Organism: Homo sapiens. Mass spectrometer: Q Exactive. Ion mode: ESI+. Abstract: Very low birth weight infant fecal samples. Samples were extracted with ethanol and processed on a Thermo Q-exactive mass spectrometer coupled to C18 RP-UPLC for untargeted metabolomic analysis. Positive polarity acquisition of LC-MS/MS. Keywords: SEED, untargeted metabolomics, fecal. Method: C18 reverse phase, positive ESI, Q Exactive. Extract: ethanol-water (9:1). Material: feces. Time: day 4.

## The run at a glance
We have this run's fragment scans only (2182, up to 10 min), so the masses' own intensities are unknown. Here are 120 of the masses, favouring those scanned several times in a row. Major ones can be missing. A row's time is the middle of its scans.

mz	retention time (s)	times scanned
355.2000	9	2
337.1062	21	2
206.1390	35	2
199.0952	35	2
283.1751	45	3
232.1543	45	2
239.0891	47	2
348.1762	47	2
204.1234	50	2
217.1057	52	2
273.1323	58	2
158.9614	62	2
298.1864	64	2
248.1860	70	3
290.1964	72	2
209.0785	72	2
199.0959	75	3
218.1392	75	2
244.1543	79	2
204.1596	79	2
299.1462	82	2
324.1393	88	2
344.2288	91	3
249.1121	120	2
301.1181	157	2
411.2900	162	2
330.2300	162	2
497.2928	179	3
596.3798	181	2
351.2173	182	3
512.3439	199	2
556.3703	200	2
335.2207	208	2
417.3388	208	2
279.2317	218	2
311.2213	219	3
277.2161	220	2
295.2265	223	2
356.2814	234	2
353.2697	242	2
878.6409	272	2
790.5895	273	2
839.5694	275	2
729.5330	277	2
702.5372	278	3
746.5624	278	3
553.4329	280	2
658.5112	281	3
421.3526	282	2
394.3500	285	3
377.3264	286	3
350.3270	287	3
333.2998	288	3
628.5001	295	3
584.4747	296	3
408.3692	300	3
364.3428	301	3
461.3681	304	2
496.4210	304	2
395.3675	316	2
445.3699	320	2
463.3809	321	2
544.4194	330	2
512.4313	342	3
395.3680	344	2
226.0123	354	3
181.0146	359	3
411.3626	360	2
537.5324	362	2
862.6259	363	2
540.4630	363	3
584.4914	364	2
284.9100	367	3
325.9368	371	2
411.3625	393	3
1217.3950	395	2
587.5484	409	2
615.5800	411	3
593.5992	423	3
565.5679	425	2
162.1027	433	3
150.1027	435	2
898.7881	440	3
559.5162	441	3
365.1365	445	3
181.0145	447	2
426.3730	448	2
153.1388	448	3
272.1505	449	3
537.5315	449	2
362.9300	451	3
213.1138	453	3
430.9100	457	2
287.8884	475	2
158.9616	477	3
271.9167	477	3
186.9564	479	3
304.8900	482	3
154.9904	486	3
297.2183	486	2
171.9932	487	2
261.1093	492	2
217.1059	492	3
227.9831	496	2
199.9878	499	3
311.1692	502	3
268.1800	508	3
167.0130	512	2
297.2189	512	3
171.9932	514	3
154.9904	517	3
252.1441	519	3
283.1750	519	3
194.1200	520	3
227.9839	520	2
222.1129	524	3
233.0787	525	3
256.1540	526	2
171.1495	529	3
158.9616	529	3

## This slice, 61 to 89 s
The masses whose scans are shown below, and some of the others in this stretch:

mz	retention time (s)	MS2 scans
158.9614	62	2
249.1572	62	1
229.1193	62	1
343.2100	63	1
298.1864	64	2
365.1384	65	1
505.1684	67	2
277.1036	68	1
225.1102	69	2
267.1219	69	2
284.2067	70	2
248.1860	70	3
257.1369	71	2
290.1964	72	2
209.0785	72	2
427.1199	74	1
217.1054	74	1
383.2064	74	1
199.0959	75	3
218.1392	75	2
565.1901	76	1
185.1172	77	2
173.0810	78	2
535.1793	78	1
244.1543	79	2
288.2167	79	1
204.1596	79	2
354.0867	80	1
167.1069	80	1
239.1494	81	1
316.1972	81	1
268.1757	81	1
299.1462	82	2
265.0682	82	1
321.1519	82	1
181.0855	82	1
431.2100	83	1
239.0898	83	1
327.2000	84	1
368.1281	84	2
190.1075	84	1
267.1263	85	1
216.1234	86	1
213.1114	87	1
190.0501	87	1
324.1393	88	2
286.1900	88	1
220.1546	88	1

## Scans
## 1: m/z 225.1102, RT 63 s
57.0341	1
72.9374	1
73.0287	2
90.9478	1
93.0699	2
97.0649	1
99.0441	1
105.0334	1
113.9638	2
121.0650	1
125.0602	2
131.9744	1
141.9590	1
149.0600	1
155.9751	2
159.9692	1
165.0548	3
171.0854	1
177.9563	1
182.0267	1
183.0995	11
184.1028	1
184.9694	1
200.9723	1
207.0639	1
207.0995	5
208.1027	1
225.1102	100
C10H18NaO4+; most likely C10H18O4 as [M+Na]+. No structure assigned. This scan alone may not settle the call. Estimated probability 0.78.
Fragment ions: 225.1102 = C10H18NaO4+ (precursor); 207.0995 = C10H16NaO3+ loss of H2O; 183.0995 = C8H16NaO3+ loss of C2H2O; 125.0602 = C7H9O2+; 121.0650 = C8H9O+; 105.0334 = C7H5O+; 99.0441 = C5H7O2+; 97.0649 = C6H9O+; 93.0699 = C7H9+; 73.0287 = C3H5O2+; 57.0341 = C3H5O+

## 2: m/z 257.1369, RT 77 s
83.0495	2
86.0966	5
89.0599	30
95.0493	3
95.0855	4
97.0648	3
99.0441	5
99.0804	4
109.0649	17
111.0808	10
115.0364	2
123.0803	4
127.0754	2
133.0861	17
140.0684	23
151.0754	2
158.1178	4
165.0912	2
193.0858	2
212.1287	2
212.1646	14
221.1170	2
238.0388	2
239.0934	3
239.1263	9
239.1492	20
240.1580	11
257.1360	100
Mass differences fit H2O to 239.1263. Small ions: 111.0808 C7H11O+, 95.0855 C7H11+, 89.0599 C4H9O2+, 86.0966 C5H12N+, 83.0495 C5H7O+. Commonly read as 89.0599 (polyethylene glycol unit), 86.0966 (leucine or isoleucine immonium), though other structures fit.

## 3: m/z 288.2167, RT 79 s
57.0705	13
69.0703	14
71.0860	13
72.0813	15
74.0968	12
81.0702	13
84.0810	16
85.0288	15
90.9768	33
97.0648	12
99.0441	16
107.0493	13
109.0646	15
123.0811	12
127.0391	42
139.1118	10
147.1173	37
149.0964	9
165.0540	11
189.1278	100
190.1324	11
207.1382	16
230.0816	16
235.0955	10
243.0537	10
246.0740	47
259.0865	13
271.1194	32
Best ion formula, uncertain: C15H30NO4+. Estimated probability 0.61.
Fragment ions: 207.1382 = C13H19O2+; 189.1278 = C13H17O+; 149.0964 = C10H13O+; 147.1173 = C11H15+; 139.1118 = C9H15O+; 127.0391 = C6H7O3+; 123.0811 = C8H11O+; 109.0646 = C7H9O+; 107.0493 = C7H7O+; 99.0441 = C5H7O2+; 97.0648 = C6H9O+; 85.0288 = C4H5O2+; 84.0810 = C5H10N+; 81.0702 = C6H9+; 74.0968 = C4H12N+; 72.0813 = C4H10N+; 71.0860 = C5H11+; 69.0703 = C5H9+; 57.0705 = C4H9+

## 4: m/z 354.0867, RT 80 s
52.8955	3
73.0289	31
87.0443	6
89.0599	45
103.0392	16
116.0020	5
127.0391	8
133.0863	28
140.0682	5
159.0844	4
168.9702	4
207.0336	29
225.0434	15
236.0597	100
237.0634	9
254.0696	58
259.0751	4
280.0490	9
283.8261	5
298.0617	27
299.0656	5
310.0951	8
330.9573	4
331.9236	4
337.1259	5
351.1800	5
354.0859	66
Mass differences fit C5H7NO3 to 225.0434. Small ions: 133.0863 C6H13O3+, 103.0392 C4H7O3+, 89.0599 C4H9O2+, 87.0443 C4H7O2+, 73.0289 C3H5O2+. Commonly read as 133.0863 (polyethylene glycol unit), 89.0599 (polyethylene glycol unit), though other structures fit.

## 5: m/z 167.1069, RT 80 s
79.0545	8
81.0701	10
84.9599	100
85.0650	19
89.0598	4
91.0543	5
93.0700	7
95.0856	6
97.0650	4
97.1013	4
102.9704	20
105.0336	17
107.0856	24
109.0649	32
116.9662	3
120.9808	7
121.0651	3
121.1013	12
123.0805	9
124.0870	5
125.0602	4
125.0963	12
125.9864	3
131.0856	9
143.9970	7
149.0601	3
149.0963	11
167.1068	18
C10H15O2+; most likely C10H14O2 as [M+H]+. No structure assigned. Estimated probability 0.83.
Fragment ions: 167.1068 = C10H15O2+ (precursor); 149.0963 = C10H13O+ loss of H2O; 131.0856 = C10H11+ loss of 2 H2O; 125.0963 = C8H13O+ loss of C2H2O; 123.0805 = C8H11O+ loss of C2H4O; 121.1013 = C9H13+ loss of CH2O2; 109.0649 = C7H9O+ loss of C3H6O; 107.0856 = C8H11+ loss of C2H4O2; 105.0336 = C7H5O+; 97.1013 = C7H13+ loss of C3H2O2; 95.0856 = C7H11+ loss of C3H4O2; 93.0700 = C7H9+ loss of C3H6O2; 91.0543 = C7H7+ loss of C3H8O2; 85.0650 = C5H9O+ loss of C5H6O; 81.0701 = C6H9+ loss of C4H6O2; 79.0545 = C6H7+ loss of C4H8O2

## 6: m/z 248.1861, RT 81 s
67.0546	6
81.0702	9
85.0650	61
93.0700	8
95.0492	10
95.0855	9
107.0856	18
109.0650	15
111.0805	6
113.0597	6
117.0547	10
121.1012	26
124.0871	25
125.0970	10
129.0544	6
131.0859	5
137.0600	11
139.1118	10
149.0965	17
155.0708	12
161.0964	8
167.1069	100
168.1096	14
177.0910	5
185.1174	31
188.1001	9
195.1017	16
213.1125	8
C12H26NO4+; most likely C12H22O4 as [M+NH4]+. No structure assigned. Estimated probability 0.82.
Fragment ions: 185.1174 = C10H17O3+; 167.1069 = C10H15O2+; 149.0965 = C10H13O+; 139.1118 = C9H15O+; 131.0859 = C10H11+; 129.0544 = C6H9O3+; 125.0970 = C8H13O+; 121.1012 = C9H13+; 117.0547 = C5H9O3+; 113.0597 = C6H9O2+; 111.0805 = C7H11O+; 109.0650 = C7H9O+; 107.0856 = C8H11+; 95.0855 = C7H11+; 95.0492 = C6H7O+; 93.0700 = C7H9+; 85.0650 = C5H9O+; 81.0702 = C6H9+; 67.0546 = C5H7+

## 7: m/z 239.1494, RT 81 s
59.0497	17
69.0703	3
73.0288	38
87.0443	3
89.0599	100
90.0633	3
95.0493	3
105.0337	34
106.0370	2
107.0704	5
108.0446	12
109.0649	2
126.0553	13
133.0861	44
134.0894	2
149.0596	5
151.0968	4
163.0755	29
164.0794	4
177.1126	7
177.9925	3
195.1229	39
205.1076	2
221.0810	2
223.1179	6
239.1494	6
[M+H]+ of C10H22O6, probably pentaethylene glycol, OCCOCCOCCOCCOCCO. Estimated probability 0.84.
Fragment ions: 239.1494 = C10H23O6+ (precursor); 223.1179 = C9H19O6+ loss of CH4; 195.1229 = C8H19O5+ loss of C2H4O; 177.1126 = C8H17O4+ loss of C2H6O2; 151.0968 = C6H15O4+ loss of C4H8O2; 133.0861 = C6H13O3+; 107.0704 = C4H11O3+; 105.0337 = C7H5O+; 89.0599 = C4H9O2+; 73.0288 = C3H5O2+; 59.0497 = C3H7O+
Candidates for C10H22O6 [M+H]+, with the chance of each: pentaethylene glycol, OCCOCCOCCOCCOCCO, p=84%; other, p=16%

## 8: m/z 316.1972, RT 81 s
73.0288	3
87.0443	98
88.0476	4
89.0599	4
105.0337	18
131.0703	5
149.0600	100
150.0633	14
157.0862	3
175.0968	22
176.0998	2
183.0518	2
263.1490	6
Best ion formula, uncertain: C12H30NO8+. This ion alone may not settle the call. Estimated probability 0.59.
Fragment ions: 263.1490 = C12H23O6+ loss of 2 H2O + NH3; 149.0600 = C9H9O2+; 131.0703 = C6H11O3+; 105.0337 = C7H5O+; 89.0599 = C4H9O2+; 87.0443 = C4H7O2+

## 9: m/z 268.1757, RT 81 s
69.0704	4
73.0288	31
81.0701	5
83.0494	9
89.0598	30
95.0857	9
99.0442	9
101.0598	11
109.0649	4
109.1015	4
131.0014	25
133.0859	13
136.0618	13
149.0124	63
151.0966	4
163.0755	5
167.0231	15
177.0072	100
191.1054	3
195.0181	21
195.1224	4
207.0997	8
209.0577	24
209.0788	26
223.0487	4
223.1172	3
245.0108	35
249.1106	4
Best ion formula, uncertain: C11H26NO6+. This scan alone may not settle the call.

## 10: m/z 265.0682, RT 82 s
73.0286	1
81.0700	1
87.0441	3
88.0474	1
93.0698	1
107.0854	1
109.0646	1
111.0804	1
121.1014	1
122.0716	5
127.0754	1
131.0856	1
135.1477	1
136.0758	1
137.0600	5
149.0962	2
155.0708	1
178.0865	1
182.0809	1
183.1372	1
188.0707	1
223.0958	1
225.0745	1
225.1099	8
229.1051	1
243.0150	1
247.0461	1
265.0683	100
Best ion formula, uncertain: C11H14NaO6+. This scan alone may not settle the call.

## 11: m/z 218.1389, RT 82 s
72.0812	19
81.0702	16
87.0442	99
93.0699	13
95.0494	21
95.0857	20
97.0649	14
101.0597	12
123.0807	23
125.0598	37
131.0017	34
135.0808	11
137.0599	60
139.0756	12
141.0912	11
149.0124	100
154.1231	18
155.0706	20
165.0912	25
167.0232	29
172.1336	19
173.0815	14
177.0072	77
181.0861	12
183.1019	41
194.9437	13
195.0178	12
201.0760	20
C10H20NO4+; most likely C10H16O4 as [M+NH4]+. No structure assigned. Estimated probability 0.80.
Fragment ions: 183.1019 = C10H15O3+ loss of H2O + NH3; 173.0815 = C8H13O4+ loss of C2H7N; 172.1336 = C9H18NO2+ loss of CH2O2; 165.0912 = C10H13O2+ loss of 2 H2O + NH3; 155.0706 = C8H11O3+; 154.1231 = C9H16NO+ loss of CH2O2 + H2O; 141.0912 = C8H13O2+ loss of C2H7NO2; 139.0756 = C8H11O2+; 137.0599 = C8H9O2+; 135.0808 = C9H11O+; 125.0598 = C7H9O2+; 123.0807 = C8H11O+; 101.0597 = C5H9O2+; 97.0649 = C6H9O+; 95.0857 = C7H11+; 95.0494 = C6H7O+; 93.0699 = C7H9+; 87.0442 = C4H7O2+; 81.0702 = C6H9+

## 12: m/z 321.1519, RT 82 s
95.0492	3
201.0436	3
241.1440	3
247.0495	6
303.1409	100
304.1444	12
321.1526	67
Tentative formulas, best first: C18H25O3S+ 0.35. Mass differences fit H2O to 303.1409.

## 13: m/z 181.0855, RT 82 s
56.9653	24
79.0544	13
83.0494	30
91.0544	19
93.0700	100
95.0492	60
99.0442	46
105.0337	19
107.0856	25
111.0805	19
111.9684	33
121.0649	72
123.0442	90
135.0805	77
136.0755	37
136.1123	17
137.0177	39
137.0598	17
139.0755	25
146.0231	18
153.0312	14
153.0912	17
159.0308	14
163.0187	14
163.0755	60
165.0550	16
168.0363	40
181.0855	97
The ion is C10H13O3+. This scan alone may not settle the call. Estimated probability 0.93.
Fragment ions: 181.0855 = C10H13O3+ (precursor); 165.0550 = C9H9O3+ loss of CH4; 163.0755 = C10H11O2+ loss of H2O; 153.0912 = C9H13O2+ loss of CO; 139.0755 = C8H11O2+ loss of C2H2O; 137.0598 = C8H9O2+ loss of C2H4O; 135.0805 = C9H11O+ loss of CH2O2; 123.0442 = C7H7O2+ loss of C3H6O; 121.0649 = C8H9O+ loss of C2H4O2; 111.0805 = C7H11O+ loss of C3H2O2; 107.0856 = C8H11+ loss of C2H2O3; 105.0337 = C7H5O+ loss of C3H8O2; 99.0442 = C5H7O2+ loss of C5H6O; 95.0492 = C6H7O+ loss of C4H6O2; 93.0700 = C7H9+ loss of C3H4O3; 91.0544 = C7H7+ loss of C3H6O3; 83.0494 = C5H7O+ loss of C5H6O2; 79.0544 = C6H7+

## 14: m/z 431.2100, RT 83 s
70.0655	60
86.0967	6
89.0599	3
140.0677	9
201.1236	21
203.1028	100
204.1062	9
Small ions: 86.0967 C5H12N+, 70.0655 C4H8N+. Commonly read as 70.0655 (proline immonium), though other structures fit.

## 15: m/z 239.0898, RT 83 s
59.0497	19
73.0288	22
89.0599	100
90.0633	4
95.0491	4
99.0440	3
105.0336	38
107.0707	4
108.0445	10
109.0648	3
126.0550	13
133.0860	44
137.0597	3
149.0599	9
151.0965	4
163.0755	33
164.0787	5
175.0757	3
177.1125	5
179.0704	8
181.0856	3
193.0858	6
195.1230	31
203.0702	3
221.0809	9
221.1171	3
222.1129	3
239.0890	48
Best ion formula, uncertain: C10H16NaO5+. The call may need more than this one scan. Estimated probability 0.58.
Fragment ions: 239.0890 = C10H16NaO5+ (precursor); 179.0704 = C10H11O3+; 163.0755 = C10H11O2+; 149.0599 = C9H9O2+; 133.0860 = C6H13O3+; 107.0707 = C4H11O3+; 105.0336 = C7H5O+; 89.0599 = C4H9O2+; 73.0288 = C3H5O2+; 59.0497 = C3H7O+

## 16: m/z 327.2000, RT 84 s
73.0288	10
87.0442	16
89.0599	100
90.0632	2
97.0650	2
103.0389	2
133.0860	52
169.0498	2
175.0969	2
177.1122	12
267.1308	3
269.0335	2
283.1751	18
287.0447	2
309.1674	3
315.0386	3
[M+H]+ of C14H30O8; best candidate, uncertain: heptaethylene glycol, OCCOCCOCCOCCOCCOCCOCCO. Estimated probability 0.58.
Fragment ions: 283.1751 = C12H27O7+ loss of C2H4O; 177.1122 = C8H17O4+; 133.0860 = C6H13O3+; 89.0599 = C4H9O2+; 87.0442 = C4H7O2+; 73.0288 = C3H5O2+
Candidates for C14H30O8 [M+H]+, with the chance of each: heptaethylene glycol, OCCOCCOCCOCCOCCOCCOCCO, p=58%; other, p=42%

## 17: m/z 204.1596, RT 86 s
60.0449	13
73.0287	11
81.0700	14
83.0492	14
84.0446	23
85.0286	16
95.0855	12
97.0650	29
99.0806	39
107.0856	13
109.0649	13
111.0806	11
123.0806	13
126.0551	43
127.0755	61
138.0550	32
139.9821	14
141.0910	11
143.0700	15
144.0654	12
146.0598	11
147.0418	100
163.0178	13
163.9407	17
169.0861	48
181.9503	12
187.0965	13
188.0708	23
Best ion formula, uncertain: C10H22NO3+. Much of the strong signal is not assigned to this ion.

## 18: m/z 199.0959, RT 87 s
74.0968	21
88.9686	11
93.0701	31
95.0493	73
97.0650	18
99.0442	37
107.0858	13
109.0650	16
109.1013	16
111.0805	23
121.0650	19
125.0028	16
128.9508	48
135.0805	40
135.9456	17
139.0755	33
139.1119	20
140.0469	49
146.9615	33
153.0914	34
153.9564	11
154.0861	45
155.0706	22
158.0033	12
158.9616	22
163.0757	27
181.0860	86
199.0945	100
Mass differences fit H2O to 181.0860, CH2O2 to 153.0914, C2H4O2 to 139.0755, CH2O2 + H2O to 135.0805. Small ions: 155.0706 C8H11O3+, 109.1013 C8H13+, 107.0858 C8H11+, 93.0701 C7H9+.

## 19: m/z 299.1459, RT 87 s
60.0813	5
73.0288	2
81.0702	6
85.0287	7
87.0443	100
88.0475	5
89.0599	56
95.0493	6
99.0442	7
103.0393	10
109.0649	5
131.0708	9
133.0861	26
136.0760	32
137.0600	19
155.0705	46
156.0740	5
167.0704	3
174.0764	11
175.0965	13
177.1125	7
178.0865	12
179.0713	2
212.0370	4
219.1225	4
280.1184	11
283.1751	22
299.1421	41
C13H24NaO6+; most likely C13H24O6 as [M+Na]+. No structure assigned. This scan alone may not settle the call. Estimated probability 0.79.
Fragment ions: 219.1225 = C10H19O5+ loss of C3H5NaO; 177.1125 = C8H17O4+; 175.0965 = C8H15O4+; 155.0705 = C8H11O3+; 137.0600 = C8H9O2+; 133.0861 = C6H13O3+; 131.0708 = C6H11O3+; 109.0649 = C7H9O+; 103.0393 = C4H7O3+; 99.0442 = C5H7O2+; 95.0493 = C6H7O+; 89.0599 = C4H9O2+; 87.0443 = C4H7O2+; 85.0287 = C4H5O2+; 81.0702 = C6H9+

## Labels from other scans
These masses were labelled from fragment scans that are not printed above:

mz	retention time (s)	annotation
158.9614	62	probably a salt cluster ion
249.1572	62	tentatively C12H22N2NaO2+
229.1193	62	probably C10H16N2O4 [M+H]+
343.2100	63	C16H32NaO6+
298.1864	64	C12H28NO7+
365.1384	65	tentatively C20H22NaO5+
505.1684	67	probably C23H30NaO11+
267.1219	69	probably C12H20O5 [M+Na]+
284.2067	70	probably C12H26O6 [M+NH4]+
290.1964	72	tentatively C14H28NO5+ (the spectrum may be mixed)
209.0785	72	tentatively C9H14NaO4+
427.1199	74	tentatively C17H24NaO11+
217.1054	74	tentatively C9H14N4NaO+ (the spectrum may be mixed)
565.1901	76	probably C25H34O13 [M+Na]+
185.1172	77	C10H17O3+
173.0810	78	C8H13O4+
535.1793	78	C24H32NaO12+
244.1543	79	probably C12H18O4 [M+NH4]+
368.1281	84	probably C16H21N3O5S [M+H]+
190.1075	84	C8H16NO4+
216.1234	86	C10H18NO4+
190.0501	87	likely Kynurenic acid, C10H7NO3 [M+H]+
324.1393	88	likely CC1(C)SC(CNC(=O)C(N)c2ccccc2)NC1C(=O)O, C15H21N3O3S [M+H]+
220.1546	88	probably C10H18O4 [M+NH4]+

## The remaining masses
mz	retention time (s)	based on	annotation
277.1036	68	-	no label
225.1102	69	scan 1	probably C10H18O4 [M+Na]+
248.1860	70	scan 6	probably C12H22O4 [M+NH4]+
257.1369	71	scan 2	no label
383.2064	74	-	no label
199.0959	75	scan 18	no label
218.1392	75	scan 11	probably C10H16O4 [M+NH4]+
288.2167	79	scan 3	tentatively C15H30NO4+
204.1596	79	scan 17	tentatively C10H22NO3+ (the spectrum may be mixed)
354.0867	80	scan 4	no label
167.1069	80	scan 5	probably C10H14O2 [M+H]+
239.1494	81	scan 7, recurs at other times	likely pentaethylene glycol, C10H22O6 [M+H]+, usually a lab contaminant (perhaps background, or a peak's tail)
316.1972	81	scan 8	tentatively C12H30NO8+
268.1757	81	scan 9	tentatively C11H26NO6+
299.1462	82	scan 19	probably C13H24O6 [M+Na]+
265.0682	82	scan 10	tentatively C11H14NaO6+
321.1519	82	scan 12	no label
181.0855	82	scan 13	probably C10H13O3+
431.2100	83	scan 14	no label
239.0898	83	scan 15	tentatively C10H16NaO5+
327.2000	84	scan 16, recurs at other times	tentatively heptaethylene glycol, C14H30O8 [M+H]+, usually a lab contaminant (perhaps background, or a peak's tail)
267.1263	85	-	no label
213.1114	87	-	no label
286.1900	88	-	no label